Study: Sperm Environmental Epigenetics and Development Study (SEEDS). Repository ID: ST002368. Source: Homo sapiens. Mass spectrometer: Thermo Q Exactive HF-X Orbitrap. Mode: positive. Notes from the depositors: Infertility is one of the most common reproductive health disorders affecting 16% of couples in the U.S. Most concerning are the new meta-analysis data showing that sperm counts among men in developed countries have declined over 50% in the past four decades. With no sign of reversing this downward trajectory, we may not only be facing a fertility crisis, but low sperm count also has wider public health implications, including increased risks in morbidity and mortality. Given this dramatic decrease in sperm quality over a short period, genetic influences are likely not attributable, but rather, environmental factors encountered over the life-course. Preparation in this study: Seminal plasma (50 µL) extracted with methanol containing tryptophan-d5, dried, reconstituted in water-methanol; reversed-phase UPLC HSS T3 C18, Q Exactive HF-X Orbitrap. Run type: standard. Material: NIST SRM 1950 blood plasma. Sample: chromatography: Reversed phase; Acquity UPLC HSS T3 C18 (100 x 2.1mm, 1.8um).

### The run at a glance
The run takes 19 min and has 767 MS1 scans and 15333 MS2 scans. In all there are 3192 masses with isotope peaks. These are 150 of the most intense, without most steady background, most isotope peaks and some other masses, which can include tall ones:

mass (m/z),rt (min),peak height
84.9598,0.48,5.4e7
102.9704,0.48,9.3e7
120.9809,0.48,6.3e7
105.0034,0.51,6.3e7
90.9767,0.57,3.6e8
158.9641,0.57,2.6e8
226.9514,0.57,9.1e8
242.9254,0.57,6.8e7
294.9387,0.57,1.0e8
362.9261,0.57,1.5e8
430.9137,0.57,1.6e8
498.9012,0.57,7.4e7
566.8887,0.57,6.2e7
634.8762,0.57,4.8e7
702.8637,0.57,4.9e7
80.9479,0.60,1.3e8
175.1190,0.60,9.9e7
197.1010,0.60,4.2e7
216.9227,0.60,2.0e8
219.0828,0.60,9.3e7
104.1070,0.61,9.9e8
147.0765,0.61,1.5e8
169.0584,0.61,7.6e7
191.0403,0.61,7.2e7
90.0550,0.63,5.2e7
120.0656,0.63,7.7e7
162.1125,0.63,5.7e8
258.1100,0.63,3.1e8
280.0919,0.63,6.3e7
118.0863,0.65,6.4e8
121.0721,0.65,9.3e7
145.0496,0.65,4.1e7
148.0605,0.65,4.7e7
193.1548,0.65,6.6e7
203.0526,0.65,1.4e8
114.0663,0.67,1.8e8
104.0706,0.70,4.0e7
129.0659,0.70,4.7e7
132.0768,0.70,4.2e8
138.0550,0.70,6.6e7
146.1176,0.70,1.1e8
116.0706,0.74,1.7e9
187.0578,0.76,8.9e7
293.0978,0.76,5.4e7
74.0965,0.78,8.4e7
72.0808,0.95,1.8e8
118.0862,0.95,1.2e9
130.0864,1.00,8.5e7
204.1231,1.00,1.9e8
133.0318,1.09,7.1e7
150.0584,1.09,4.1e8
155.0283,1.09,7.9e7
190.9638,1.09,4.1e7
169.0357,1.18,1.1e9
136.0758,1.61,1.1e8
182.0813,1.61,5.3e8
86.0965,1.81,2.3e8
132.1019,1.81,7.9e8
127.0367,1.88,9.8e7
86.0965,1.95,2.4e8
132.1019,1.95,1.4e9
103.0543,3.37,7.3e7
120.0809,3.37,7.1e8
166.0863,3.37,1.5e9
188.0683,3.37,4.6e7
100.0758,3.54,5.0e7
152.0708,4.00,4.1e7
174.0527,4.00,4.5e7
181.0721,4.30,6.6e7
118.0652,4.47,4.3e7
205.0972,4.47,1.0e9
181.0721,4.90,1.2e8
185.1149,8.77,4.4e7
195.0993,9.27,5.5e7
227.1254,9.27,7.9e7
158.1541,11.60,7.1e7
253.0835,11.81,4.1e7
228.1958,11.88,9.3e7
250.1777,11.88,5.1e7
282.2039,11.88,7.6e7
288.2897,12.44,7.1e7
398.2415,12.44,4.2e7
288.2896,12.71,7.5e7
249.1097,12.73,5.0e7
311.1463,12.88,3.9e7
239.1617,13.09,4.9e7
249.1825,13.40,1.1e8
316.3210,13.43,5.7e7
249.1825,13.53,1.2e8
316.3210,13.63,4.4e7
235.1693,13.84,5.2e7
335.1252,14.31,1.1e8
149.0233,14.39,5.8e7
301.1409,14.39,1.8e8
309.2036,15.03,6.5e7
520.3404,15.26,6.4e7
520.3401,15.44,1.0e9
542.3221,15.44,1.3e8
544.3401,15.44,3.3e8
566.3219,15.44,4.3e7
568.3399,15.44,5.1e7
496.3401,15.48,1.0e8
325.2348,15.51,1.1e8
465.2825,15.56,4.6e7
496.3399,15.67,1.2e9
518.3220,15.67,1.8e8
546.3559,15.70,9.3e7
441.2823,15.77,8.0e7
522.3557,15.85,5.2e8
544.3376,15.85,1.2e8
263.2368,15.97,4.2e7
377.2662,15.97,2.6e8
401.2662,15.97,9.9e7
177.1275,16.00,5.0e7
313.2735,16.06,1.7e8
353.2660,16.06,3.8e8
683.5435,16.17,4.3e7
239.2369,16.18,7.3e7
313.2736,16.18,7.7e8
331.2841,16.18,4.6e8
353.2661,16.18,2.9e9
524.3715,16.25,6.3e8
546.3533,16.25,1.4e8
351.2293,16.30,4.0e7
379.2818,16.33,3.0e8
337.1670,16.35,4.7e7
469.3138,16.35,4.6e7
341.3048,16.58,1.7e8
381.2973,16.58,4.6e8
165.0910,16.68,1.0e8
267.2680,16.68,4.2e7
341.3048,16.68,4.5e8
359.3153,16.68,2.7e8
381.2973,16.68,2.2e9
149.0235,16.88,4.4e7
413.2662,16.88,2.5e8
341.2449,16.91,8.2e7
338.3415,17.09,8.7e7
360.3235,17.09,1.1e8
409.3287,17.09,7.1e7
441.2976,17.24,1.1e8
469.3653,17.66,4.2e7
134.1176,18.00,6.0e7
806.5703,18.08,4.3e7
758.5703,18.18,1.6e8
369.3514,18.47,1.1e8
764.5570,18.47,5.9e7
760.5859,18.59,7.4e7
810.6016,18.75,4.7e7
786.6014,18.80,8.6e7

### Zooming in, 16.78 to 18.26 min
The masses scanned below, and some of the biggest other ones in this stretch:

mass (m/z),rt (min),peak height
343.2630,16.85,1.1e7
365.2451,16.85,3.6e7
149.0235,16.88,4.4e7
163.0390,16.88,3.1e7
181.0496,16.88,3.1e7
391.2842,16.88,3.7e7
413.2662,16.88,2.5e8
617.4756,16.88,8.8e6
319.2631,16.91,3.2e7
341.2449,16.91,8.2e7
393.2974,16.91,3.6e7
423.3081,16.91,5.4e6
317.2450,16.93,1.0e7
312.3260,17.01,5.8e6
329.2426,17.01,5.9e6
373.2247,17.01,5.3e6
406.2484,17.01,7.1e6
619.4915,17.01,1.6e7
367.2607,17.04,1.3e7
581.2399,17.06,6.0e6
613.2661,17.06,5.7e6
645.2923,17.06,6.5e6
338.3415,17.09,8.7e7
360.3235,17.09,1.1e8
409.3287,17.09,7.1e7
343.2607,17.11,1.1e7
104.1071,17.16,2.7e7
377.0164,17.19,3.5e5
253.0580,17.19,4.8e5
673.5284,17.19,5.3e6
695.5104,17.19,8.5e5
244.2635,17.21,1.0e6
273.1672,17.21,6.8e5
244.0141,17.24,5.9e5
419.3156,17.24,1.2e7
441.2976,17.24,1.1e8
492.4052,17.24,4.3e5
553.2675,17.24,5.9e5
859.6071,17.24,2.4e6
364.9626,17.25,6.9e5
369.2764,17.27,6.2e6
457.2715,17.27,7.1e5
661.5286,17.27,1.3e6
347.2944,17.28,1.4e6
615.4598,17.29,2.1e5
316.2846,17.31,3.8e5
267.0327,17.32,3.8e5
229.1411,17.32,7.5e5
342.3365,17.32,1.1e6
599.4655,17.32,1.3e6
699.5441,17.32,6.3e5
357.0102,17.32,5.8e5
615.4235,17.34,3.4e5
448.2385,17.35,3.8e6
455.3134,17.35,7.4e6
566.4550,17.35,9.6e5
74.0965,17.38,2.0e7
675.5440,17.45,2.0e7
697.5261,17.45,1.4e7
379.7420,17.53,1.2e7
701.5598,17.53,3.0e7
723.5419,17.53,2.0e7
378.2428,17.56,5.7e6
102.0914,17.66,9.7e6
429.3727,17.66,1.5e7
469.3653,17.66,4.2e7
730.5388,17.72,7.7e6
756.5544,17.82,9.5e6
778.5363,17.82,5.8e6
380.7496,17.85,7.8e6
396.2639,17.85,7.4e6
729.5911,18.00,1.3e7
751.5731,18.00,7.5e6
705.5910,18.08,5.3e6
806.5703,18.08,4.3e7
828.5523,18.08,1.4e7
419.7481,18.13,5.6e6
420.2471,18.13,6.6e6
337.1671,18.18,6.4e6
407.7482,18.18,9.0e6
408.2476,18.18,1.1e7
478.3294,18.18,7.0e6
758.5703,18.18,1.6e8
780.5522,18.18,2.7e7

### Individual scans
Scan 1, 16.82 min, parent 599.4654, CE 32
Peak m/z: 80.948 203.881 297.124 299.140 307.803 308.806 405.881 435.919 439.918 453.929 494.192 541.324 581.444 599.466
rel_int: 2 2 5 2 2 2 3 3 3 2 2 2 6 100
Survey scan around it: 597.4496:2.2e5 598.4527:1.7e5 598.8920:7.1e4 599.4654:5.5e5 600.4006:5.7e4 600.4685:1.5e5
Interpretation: Ion formula C36H64NaO5+; adduct and structure open. Another ion of the same compound would help confirm this.

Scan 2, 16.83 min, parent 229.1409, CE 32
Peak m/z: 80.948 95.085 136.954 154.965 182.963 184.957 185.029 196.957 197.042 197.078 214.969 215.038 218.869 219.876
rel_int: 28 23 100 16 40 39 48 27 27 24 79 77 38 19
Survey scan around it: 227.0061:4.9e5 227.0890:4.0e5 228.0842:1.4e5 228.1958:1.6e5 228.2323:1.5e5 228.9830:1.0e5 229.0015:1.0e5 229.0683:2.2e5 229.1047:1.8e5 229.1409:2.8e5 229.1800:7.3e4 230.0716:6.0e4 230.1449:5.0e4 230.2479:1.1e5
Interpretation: Likely inorganic or metal-containing ion. This scan alone may not settle the call. Confidence 0.78. The spectrum may be mixed.

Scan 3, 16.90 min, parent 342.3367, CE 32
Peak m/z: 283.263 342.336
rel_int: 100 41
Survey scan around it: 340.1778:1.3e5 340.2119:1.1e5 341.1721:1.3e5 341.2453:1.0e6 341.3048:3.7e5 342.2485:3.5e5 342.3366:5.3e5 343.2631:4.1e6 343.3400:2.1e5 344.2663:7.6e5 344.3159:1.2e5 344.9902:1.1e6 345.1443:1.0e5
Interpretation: C21H44NO2+; most likely C21H44NO2 as [M]+. No structure assigned. Confidence 0.95. Likely class: Organonitrogen compounds.
Structure candidates for C21H44NO2 [M]+, most likely first:
  hexadecanoylcholine, CCCCCCCCCCCCCCCC(=O)OCC[N+](C)(C)C, p=54%
  something else, p=46%
Fragment ions:
  m/z 283.263 C18H35O2+ (C3H9N lost)
  m/z 342.336 C21H44NO2+ (precursor)

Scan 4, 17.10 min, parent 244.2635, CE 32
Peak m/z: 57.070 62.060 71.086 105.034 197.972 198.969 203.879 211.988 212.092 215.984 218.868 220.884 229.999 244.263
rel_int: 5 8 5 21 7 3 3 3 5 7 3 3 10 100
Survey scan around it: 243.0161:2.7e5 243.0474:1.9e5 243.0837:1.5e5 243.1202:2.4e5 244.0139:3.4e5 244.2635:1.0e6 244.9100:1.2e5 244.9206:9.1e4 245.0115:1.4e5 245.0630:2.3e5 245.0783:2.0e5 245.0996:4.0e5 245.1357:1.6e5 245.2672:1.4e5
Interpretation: C15H34NO+; most likely C15H33NO as [M+H]+. No structure assigned.

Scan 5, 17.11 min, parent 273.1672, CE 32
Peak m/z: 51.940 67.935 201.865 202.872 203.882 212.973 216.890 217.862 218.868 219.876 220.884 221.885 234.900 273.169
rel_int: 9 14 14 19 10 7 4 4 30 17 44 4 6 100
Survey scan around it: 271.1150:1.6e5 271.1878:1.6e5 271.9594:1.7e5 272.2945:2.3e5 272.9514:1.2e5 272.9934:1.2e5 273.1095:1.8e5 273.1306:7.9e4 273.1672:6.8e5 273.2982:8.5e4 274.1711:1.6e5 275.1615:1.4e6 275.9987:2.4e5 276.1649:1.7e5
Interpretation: Likely inorganic or metal-containing ion. Confidence 0.80.

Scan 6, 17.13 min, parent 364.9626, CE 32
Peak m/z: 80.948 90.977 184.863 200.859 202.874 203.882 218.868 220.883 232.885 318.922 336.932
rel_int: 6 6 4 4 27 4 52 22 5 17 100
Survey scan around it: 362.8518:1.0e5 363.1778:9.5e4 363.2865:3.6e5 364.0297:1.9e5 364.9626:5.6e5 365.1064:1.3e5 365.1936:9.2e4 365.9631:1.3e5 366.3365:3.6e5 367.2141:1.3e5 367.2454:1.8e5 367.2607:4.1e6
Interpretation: Likely inorganic or metal-containing ion. Confidence 0.80.

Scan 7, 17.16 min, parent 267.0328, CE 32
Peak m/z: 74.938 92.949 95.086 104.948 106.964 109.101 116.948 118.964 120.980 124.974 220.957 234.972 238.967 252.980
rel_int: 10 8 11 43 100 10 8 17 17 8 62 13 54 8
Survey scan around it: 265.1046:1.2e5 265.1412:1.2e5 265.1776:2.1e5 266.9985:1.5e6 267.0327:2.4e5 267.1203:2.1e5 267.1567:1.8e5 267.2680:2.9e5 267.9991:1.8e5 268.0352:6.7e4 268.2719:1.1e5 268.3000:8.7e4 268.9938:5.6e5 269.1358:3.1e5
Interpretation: Likely inorganic or metal-containing ion. Confidence 0.80. The spectrum may be mixed.

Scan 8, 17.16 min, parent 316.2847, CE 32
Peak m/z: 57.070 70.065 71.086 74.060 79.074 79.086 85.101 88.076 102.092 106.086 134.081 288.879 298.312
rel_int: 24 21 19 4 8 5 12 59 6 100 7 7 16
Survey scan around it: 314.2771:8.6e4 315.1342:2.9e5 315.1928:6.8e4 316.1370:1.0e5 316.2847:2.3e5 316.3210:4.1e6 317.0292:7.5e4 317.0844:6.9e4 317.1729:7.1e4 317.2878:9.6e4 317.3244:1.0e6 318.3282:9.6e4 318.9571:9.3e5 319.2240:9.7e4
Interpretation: Ion formula C18H38NO3+; adduct and structure open. Confidence 1.00.
Structure candidates for C18H37NO3 [M+H]+, most likely first:
  N,N-bis(2-hydroxyethyl)tetradecanamide, CCCCCCCCCCCCCC(=O)N(CCO)CCO, p=25%
  something else, p=75%
Fragment ions:
  m/z 57.070 C4H9+
  m/z 70.065 C4H8N+
  m/z 71.086 C5H11+
  m/z 74.060 C3H8NO+
  m/z 85.101 C6H13+
  m/z 88.076 C4H10NO+
  m/z 102.092 C5H12NO+
  m/z 106.086 C4H12NO2+
  m/z 134.081 C5H12NO3+ (C13H26 lost)

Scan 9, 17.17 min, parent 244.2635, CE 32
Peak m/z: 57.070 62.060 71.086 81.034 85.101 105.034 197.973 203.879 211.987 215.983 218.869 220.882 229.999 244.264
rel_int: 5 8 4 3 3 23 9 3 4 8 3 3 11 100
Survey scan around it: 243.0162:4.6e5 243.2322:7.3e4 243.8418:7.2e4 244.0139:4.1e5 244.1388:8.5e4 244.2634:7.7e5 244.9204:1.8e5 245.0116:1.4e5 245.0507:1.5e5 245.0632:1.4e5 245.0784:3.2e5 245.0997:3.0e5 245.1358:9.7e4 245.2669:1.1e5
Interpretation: C15H34NO+; most likely C15H33NO as [M+H]+. No structure assigned. The spectrum may be mixed.

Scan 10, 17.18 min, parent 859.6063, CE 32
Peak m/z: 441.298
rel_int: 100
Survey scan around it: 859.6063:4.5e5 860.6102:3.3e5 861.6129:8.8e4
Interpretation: Best ion formula, uncertain: C52H84NaO8+. Confidence 0.86. Likely class: Benzene and substituted derivatives.
Fragment ions:
  m/z 441.298 C26H42NaO4+

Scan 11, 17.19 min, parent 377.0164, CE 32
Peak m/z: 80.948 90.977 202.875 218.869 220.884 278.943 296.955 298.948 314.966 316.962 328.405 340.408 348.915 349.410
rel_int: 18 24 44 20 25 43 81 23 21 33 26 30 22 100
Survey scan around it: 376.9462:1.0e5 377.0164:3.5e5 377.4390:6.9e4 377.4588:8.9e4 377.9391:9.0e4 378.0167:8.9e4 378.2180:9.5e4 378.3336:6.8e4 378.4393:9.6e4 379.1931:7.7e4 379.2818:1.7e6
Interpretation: Likely inorganic or metal-containing ion. This scan alone may not settle the call. Confidence 0.78.

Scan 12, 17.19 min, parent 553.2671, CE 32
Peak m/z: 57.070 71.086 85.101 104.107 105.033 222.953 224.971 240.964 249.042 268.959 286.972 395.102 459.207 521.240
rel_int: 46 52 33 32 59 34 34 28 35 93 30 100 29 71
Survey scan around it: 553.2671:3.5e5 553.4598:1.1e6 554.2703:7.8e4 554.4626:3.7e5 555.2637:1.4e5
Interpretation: Neutral losses: CH4O to 521.240. Small ions: 104.107 C5H14NO+, 85.101 C6H13+, 71.086 C5H11+, 57.070 C4H9+. The spectrum may be mixed.

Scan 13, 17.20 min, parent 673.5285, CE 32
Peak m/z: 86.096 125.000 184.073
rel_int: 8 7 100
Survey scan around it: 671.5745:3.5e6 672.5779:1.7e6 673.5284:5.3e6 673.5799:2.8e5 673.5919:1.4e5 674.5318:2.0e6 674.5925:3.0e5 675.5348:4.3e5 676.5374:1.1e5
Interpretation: [M+H]+ of SM 32:2;O2, C37H73N2O6P (rule-based lipid annotation).
Fragment ions:
  m/z 86.096 C5H12N+
  m/z 125.000 C2H6O4P+
  m/z 184.073 C5H15NO4P+

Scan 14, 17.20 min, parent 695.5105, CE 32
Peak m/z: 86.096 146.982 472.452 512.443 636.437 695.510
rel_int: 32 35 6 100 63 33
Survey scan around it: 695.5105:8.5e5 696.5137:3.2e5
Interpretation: Comes out with scan 13, and the two masses fit one molecule, C37H73N2O6P, as [M+H]+ there and [M+Na]+ here. So this ion is probably C37H73N2NaO6P+.
Fragment ions:
  m/z 86.096 C5H12N+
  m/z 146.982 C2H5NaO4P+
  m/z 472.452 C32H58NO+
  m/z 512.443 C32H59NNaO2+ (C5H14NO4P lost)
  m/z 636.437 C34H64NNaO6P+ (C3H9N lost)
  m/z 695.510 C37H73N2NaO6P+ (precursor)

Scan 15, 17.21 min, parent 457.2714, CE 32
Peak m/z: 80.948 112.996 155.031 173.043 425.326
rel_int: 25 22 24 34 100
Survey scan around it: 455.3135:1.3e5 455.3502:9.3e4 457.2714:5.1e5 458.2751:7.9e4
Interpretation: Ion formula C26H42KO4+; adduct and structure open. Another ion of the same compound would help confirm this.

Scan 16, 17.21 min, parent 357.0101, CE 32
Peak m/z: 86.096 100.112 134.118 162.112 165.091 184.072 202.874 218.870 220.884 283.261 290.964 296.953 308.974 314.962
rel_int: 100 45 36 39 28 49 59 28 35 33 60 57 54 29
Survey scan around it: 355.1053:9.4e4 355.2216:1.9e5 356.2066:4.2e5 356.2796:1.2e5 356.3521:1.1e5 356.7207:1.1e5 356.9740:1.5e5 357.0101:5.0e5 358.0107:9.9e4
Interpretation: Likely inorganic or metal-containing ion. Confidence 0.80.

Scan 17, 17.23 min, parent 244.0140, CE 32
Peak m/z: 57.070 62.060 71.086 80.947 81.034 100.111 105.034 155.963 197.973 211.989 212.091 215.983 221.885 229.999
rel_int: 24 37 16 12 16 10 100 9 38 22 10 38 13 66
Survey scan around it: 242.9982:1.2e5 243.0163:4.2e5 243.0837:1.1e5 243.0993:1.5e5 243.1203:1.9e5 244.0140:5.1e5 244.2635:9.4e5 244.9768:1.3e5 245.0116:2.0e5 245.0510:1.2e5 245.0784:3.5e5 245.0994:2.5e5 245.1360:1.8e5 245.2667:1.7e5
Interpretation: Neutral losses: C2H4 to 215.983, C2H6O to 197.973. Small ions: 81.034 C5H5O+, 62.060 C2H8NO+. The spectrum may be mixed.

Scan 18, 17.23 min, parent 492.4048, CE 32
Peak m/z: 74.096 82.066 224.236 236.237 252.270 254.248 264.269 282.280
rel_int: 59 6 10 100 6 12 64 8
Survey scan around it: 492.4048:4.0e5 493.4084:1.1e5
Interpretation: C30H54NO4+ fits the precursor's mass; [M+H]+ of C30H53NO4. Structure not assigned.
Fragment ions:
  m/z 74.096 C4H12N+
  m/z 82.066 C5H8N+
  m/z 236.237 C16H30N+
  m/z 252.270 C17H34N+
  m/z 254.248 C16H32NO+
  m/z 264.269 C18H34N+
  m/z 282.280 C18H36NO+

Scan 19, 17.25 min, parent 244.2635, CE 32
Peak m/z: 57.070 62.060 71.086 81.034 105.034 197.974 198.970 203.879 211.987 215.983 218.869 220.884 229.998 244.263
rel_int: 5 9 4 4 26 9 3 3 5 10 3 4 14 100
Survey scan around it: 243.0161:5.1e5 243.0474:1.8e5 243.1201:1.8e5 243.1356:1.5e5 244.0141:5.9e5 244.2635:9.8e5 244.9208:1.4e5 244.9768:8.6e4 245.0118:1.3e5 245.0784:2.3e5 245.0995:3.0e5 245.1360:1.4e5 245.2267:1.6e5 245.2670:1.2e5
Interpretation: C15H34NO+; most likely C15H33NO as [M+H]+. No structure assigned.

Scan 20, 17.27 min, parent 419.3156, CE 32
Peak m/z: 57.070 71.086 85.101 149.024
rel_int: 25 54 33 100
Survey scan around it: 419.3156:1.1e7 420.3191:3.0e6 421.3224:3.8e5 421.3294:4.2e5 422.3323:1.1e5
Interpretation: Elutes with scan 15, and together they fit one molecule, C26H42O4, as [M+K]+ there and [M+H]+ here. That would make the ion C26H43O4+.
Fragment ions:
  m/z 57.070 C4H9+
  m/z 71.086 C5H11+
  m/z 85.101 C6H13+
  m/z 149.024 C8H5O3+

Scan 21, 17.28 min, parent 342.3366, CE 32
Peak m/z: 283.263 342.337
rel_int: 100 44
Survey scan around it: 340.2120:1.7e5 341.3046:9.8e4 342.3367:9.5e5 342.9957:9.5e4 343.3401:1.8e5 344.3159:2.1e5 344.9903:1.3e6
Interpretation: C21H44NO2+; most likely C21H44NO2 as [M]+. No structure assigned. Confidence 0.95. Likely class: Organonitrogen compounds.
Structure candidates for C21H44NO2 [M]+, most likely first:
  hexadecanoylcholine, CCCCCCCCCCCCCCCC(=O)OCC[N+](C)(C)C, p=54%
  something else, p=46%
Fragment ions:
  m/z 283.263 C18H35O2+ (C3H9N lost)
  m/z 342.337 C21H44NO2+ (precursor)

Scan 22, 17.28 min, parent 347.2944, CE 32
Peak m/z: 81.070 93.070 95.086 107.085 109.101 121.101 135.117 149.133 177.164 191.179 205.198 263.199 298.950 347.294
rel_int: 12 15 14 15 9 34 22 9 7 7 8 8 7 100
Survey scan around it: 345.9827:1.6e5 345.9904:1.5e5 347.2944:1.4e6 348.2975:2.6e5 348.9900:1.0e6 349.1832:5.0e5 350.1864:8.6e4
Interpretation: Ion formula C23H39O2+; adduct and structure open. Confidence 0.99.
Fragment ions:
  m/z 81.070 C6H9+
  m/z 93.070 C7H9+
  m/z 95.086 C7H11+
  m/z 107.085 C8H11+
  m/z 109.101 C8H13+
  m/z 121.101 C9H13+
  m/z 135.117 C10H15+
  m/z 149.133 C11H17+ (C12H22O2 lost)
  m/z 177.164 C13H21+ (C10H18O2 lost)
  m/z 191.179 C14H23+ (C9H16O2 lost)
  m/z 347.294 C23H39O2+ (precursor)

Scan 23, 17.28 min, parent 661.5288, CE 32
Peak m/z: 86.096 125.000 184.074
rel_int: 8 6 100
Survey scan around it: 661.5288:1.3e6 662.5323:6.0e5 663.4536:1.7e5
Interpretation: C36H74N2O6P+; most likely C36H73N2O6P as [M+H]+. No structure assigned. Confidence 0.99. Likely class: Sphingolipids.
Fragment ions:
  m/z 86.096 C5H12N+
  m/z 125.000 C2H6O4P+
  m/z 184.074 C5H15NO4P+

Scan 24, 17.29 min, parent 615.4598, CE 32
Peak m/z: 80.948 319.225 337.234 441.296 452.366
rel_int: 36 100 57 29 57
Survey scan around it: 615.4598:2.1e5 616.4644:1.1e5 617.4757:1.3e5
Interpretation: Best ion formula, uncertain: C36H64NaO6+.

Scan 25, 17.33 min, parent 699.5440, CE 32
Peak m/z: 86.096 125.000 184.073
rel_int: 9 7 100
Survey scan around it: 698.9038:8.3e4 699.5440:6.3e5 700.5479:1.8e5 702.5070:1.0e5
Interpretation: Lipid: SM 34:3;O2 (C39H75N2O6P, [M+H]+).
Fragment ions:
  m/z 86.096 C5H12N+
  m/z 125.000 C2H6O4P+
  m/z 184.073 C5H15NO4P+

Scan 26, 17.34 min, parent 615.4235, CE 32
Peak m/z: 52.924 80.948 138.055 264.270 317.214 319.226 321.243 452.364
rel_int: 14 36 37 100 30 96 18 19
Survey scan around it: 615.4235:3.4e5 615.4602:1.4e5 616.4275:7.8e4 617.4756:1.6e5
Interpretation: Small ions: 138.055 C7H8NO2+.

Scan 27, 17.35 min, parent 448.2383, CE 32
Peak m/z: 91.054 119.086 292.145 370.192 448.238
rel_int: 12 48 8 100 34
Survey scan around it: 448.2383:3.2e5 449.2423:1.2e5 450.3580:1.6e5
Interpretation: Level 2: 2-(2H-Benzotriazol-2-yl)-4,6-bis(1-methyl-1-phenylethyl)phenol | C30H29N3O | [M+H]+ | CC(C)(c1ccccc1)c1cc(-n2nc3ccccc3n2)c(O)c(C(C)(C)c2ccccc2)c1.
Fragment ions:
  m/z 91.054 C7H7+
  m/z 119.086 C9H11+ (piece *C(C)(C)c1ccccc1)
  m/z 292.145 C18H18N3O+ (C12H12 lost)
  m/z 370.192 C24H24N3O+ (C6H6 lost)
  m/z 448.238 C30H30N3O+ (precursor)

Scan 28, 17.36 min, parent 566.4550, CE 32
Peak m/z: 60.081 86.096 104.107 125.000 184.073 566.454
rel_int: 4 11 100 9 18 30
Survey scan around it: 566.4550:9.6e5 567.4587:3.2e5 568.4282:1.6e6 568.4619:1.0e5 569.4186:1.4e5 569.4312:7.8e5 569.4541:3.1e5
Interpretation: Ion formula C30H65NO6P+; adduct and structure open. Confidence 1.00. Likely class: Glycerophospholipids.
Fragment ions:
  m/z 60.081 C3H10N+
  m/z 86.096 C5H12N+
  m/z 104.107 C5H14NO+
  m/z 125.000 C2H6O4P+
  m/z 184.073 C5H15NO4P+
  m/z 566.454 C30H65NO6P+ (precursor)

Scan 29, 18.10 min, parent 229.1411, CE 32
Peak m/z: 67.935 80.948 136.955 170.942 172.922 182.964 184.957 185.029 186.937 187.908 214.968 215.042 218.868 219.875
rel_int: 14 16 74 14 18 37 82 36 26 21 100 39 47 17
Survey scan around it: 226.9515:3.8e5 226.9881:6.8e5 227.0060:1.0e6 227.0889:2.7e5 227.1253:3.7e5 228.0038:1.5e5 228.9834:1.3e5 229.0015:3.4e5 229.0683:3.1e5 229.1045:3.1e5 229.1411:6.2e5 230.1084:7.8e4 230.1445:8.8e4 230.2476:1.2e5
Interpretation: Likely inorganic or metal-containing ion. Confidence 0.80. The spectrum may be mixed.

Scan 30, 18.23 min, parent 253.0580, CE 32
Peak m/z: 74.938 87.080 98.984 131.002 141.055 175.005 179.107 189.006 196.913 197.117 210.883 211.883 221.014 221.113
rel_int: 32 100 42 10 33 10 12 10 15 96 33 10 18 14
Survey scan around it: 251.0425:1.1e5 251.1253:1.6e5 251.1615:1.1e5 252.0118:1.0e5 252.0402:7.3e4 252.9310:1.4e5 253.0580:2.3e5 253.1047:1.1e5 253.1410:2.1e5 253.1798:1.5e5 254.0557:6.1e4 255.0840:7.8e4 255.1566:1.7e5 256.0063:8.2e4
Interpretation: Small ions: 141.055 C7H9O3+, 87.080 C5H11O+. The spectrum may be mixed.

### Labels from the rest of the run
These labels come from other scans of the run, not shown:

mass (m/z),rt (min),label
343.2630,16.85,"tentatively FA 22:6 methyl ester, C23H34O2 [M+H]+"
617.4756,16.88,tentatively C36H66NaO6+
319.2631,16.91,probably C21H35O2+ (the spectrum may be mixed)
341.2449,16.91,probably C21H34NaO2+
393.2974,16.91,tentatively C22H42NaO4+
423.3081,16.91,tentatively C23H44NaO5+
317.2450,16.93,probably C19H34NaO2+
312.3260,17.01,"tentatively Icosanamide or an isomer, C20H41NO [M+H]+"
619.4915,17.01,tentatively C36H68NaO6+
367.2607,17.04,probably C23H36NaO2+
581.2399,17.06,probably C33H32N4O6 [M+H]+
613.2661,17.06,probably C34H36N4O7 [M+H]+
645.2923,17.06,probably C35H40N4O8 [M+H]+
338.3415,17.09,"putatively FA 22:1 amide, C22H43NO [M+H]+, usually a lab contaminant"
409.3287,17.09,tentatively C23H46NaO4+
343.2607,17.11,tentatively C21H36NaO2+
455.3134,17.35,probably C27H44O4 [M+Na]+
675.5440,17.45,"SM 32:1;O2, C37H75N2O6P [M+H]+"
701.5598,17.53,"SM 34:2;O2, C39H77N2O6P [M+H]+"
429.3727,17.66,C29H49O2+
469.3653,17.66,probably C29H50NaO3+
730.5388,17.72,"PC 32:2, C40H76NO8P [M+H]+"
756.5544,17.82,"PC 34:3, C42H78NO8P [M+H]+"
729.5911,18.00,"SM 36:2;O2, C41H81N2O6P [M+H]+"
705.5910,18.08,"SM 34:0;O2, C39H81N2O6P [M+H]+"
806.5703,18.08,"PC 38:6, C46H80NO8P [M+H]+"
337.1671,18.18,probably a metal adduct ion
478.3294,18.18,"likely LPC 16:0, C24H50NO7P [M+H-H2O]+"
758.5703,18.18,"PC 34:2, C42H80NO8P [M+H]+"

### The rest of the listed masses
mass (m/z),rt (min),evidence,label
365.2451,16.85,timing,probably [M+Na]+ of the molecule that gives 343.2630 (tentatively FA 22:6 methyl ester)
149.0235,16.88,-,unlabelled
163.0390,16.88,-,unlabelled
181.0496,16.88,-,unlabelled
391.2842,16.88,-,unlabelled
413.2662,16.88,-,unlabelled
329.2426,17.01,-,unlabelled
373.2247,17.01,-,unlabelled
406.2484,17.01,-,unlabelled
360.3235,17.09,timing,"probably [M+Na]+ of the molecule that gives 338.3415 (putatively FA 22:1 amide), usually a lab contaminant"
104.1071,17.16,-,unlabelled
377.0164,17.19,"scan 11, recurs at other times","probably an inorganic or metal-containing ion (perhaps background, or a peak's tail)"
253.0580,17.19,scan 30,unlabelled
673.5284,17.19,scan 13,"SM 32:2;O2, C37H73N2O6P [M+H]+"
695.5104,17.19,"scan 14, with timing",probably [M+Na]+ of the molecule that gives 673.5284 (SM 32:2;O2)
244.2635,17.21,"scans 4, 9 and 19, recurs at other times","probably C15H33NO [M+H]+ (perhaps background, or a peak's tail)"
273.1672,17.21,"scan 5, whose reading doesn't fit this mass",unlabelled
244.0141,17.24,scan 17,unlabelled
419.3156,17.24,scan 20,probably C26H42O4 [M+H]+
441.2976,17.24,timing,probably [M+Na]+ of the molecule that gives 419.3156 (C26H42O4)
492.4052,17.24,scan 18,probably C30H53NO4 [M+H]+
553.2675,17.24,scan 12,unlabelled
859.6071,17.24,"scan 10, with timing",probably [2M+Na]+ of the molecule that gives 419.3156 (C26H42O4)
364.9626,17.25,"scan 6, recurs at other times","probably an inorganic or metal-containing ion (perhaps background, or a peak's tail)"
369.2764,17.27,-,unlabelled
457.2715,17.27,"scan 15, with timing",probably [M+K]+ of the molecule that gives 419.3156 (C26H42O4)
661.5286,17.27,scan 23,probably C36H73N2O6P [M+H]+
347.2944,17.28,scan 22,C23H39O2+
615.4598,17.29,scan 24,tentatively C36H64NaO6+
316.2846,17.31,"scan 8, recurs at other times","C18H38NO3+ (perhaps background, or a peak's tail)"
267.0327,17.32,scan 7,probably an inorganic or metal-containing ion
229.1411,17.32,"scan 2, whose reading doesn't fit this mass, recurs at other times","unlabelled (perhaps background, or a peak's tail)"
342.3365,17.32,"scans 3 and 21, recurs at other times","probably C21H44NO2 [M]+ (perhaps background, or a peak's tail)"
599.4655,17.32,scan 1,probably C36H64NaO5+
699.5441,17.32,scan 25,"SM 34:3;O2, C39H75N2O6P [M+H]+"
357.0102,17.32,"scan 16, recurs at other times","probably an inorganic or metal-containing ion (perhaps background, or a peak's tail)"
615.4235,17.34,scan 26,unlabelled
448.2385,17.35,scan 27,"putatively 2-(2H-Benzotriazol-2-yl)-4,6-bis(1-methyl-1-phenylethyl)phenol, C30H29N3O [M+H]+, usually a lab contaminant"
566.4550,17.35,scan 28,C30H65NO6P+
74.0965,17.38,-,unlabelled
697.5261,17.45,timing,probably [M+Na]+ of the molecule that gives 675.5440 (SM 32:1;O2)
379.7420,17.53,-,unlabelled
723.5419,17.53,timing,probably [M+Na]+ of the molecule that gives 701.5598 (SM 34:2;O2)
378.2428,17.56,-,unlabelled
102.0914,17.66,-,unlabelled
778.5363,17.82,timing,probably [M+Na]+ of the molecule that gives 756.5544 (PC 34:3)
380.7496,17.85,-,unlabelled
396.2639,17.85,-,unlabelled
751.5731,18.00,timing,probably [M+Na]+ of the molecule that gives 729.5911 (SM 36:2;O2)
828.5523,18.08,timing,probably [M+Na]+ of the molecule that gives 806.5703 (PC 38:6)
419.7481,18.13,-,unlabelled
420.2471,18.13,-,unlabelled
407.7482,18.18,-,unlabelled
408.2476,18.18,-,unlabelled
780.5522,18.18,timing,probably [M+Na]+ of the molecule that gives 758.5703 (PC 34:2)

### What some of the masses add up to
- At 16.85 min, 2 masses probably come from one molecule, tentatively FA 22:6 methyl ester (C23H34O2): 343.2630 [M+H]+ and 365.2451 [M+Na]+.
- At 17.09 min, 2 masses probably come from one molecule, putatively FA 22:1 amide (C22H43NO), usually a lab contaminant: 338.3415 [M+H]+ and 360.3235 [M+Na]+.
- At 17.19 min, 2 masses probably come from one molecule, SM 32:2;O2 (C37H73N2O6P): 673.5284 [M+H]+ and 695.5104 [M+Na]+.
- At 17.24 min, 4 masses probably come from one molecule, C26H42O4: 419.3156 [M+H]+, 441.2976 [M+Na]+, 457.2715 [M+K]+ and 859.6071 [2M+Na]+.
- At 17.45 min, 2 masses probably come from one molecule, SM 32:1;O2 (C37H75N2O6P): 675.5440 [M+H]+ and 697.5261 [M+Na]+.
- At 17.53 min, 2 masses probably come from one molecule, SM 34:2;O2 (C39H77N2O6P): 701.5598 [M+H]+ and 723.5419 [M+Na]+.
- At 17.82 min, 2 masses probably come from one molecule, PC 34:3 (C42H78NO8P): 756.5544 [M+H]+ and 778.5363 [M+Na]+.
- At 18.00 min, 2 masses probably come from one molecule, SM 36:2;O2 (C41H81N2O6P): 729.5911 [M+H]+ and 751.5731 [M+Na]+.
- At 18.08 min, 2 masses probably come from one molecule, PC 38:6 (C46H80NO8P): 806.5703 [M+H]+ and 828.5523 [M+Na]+.
- At 18.18 min, 2 masses probably come from one molecule, PC 34:2 (C42H80NO8P): 758.5703 [M+H]+ and 780.5522 [M+Na]+.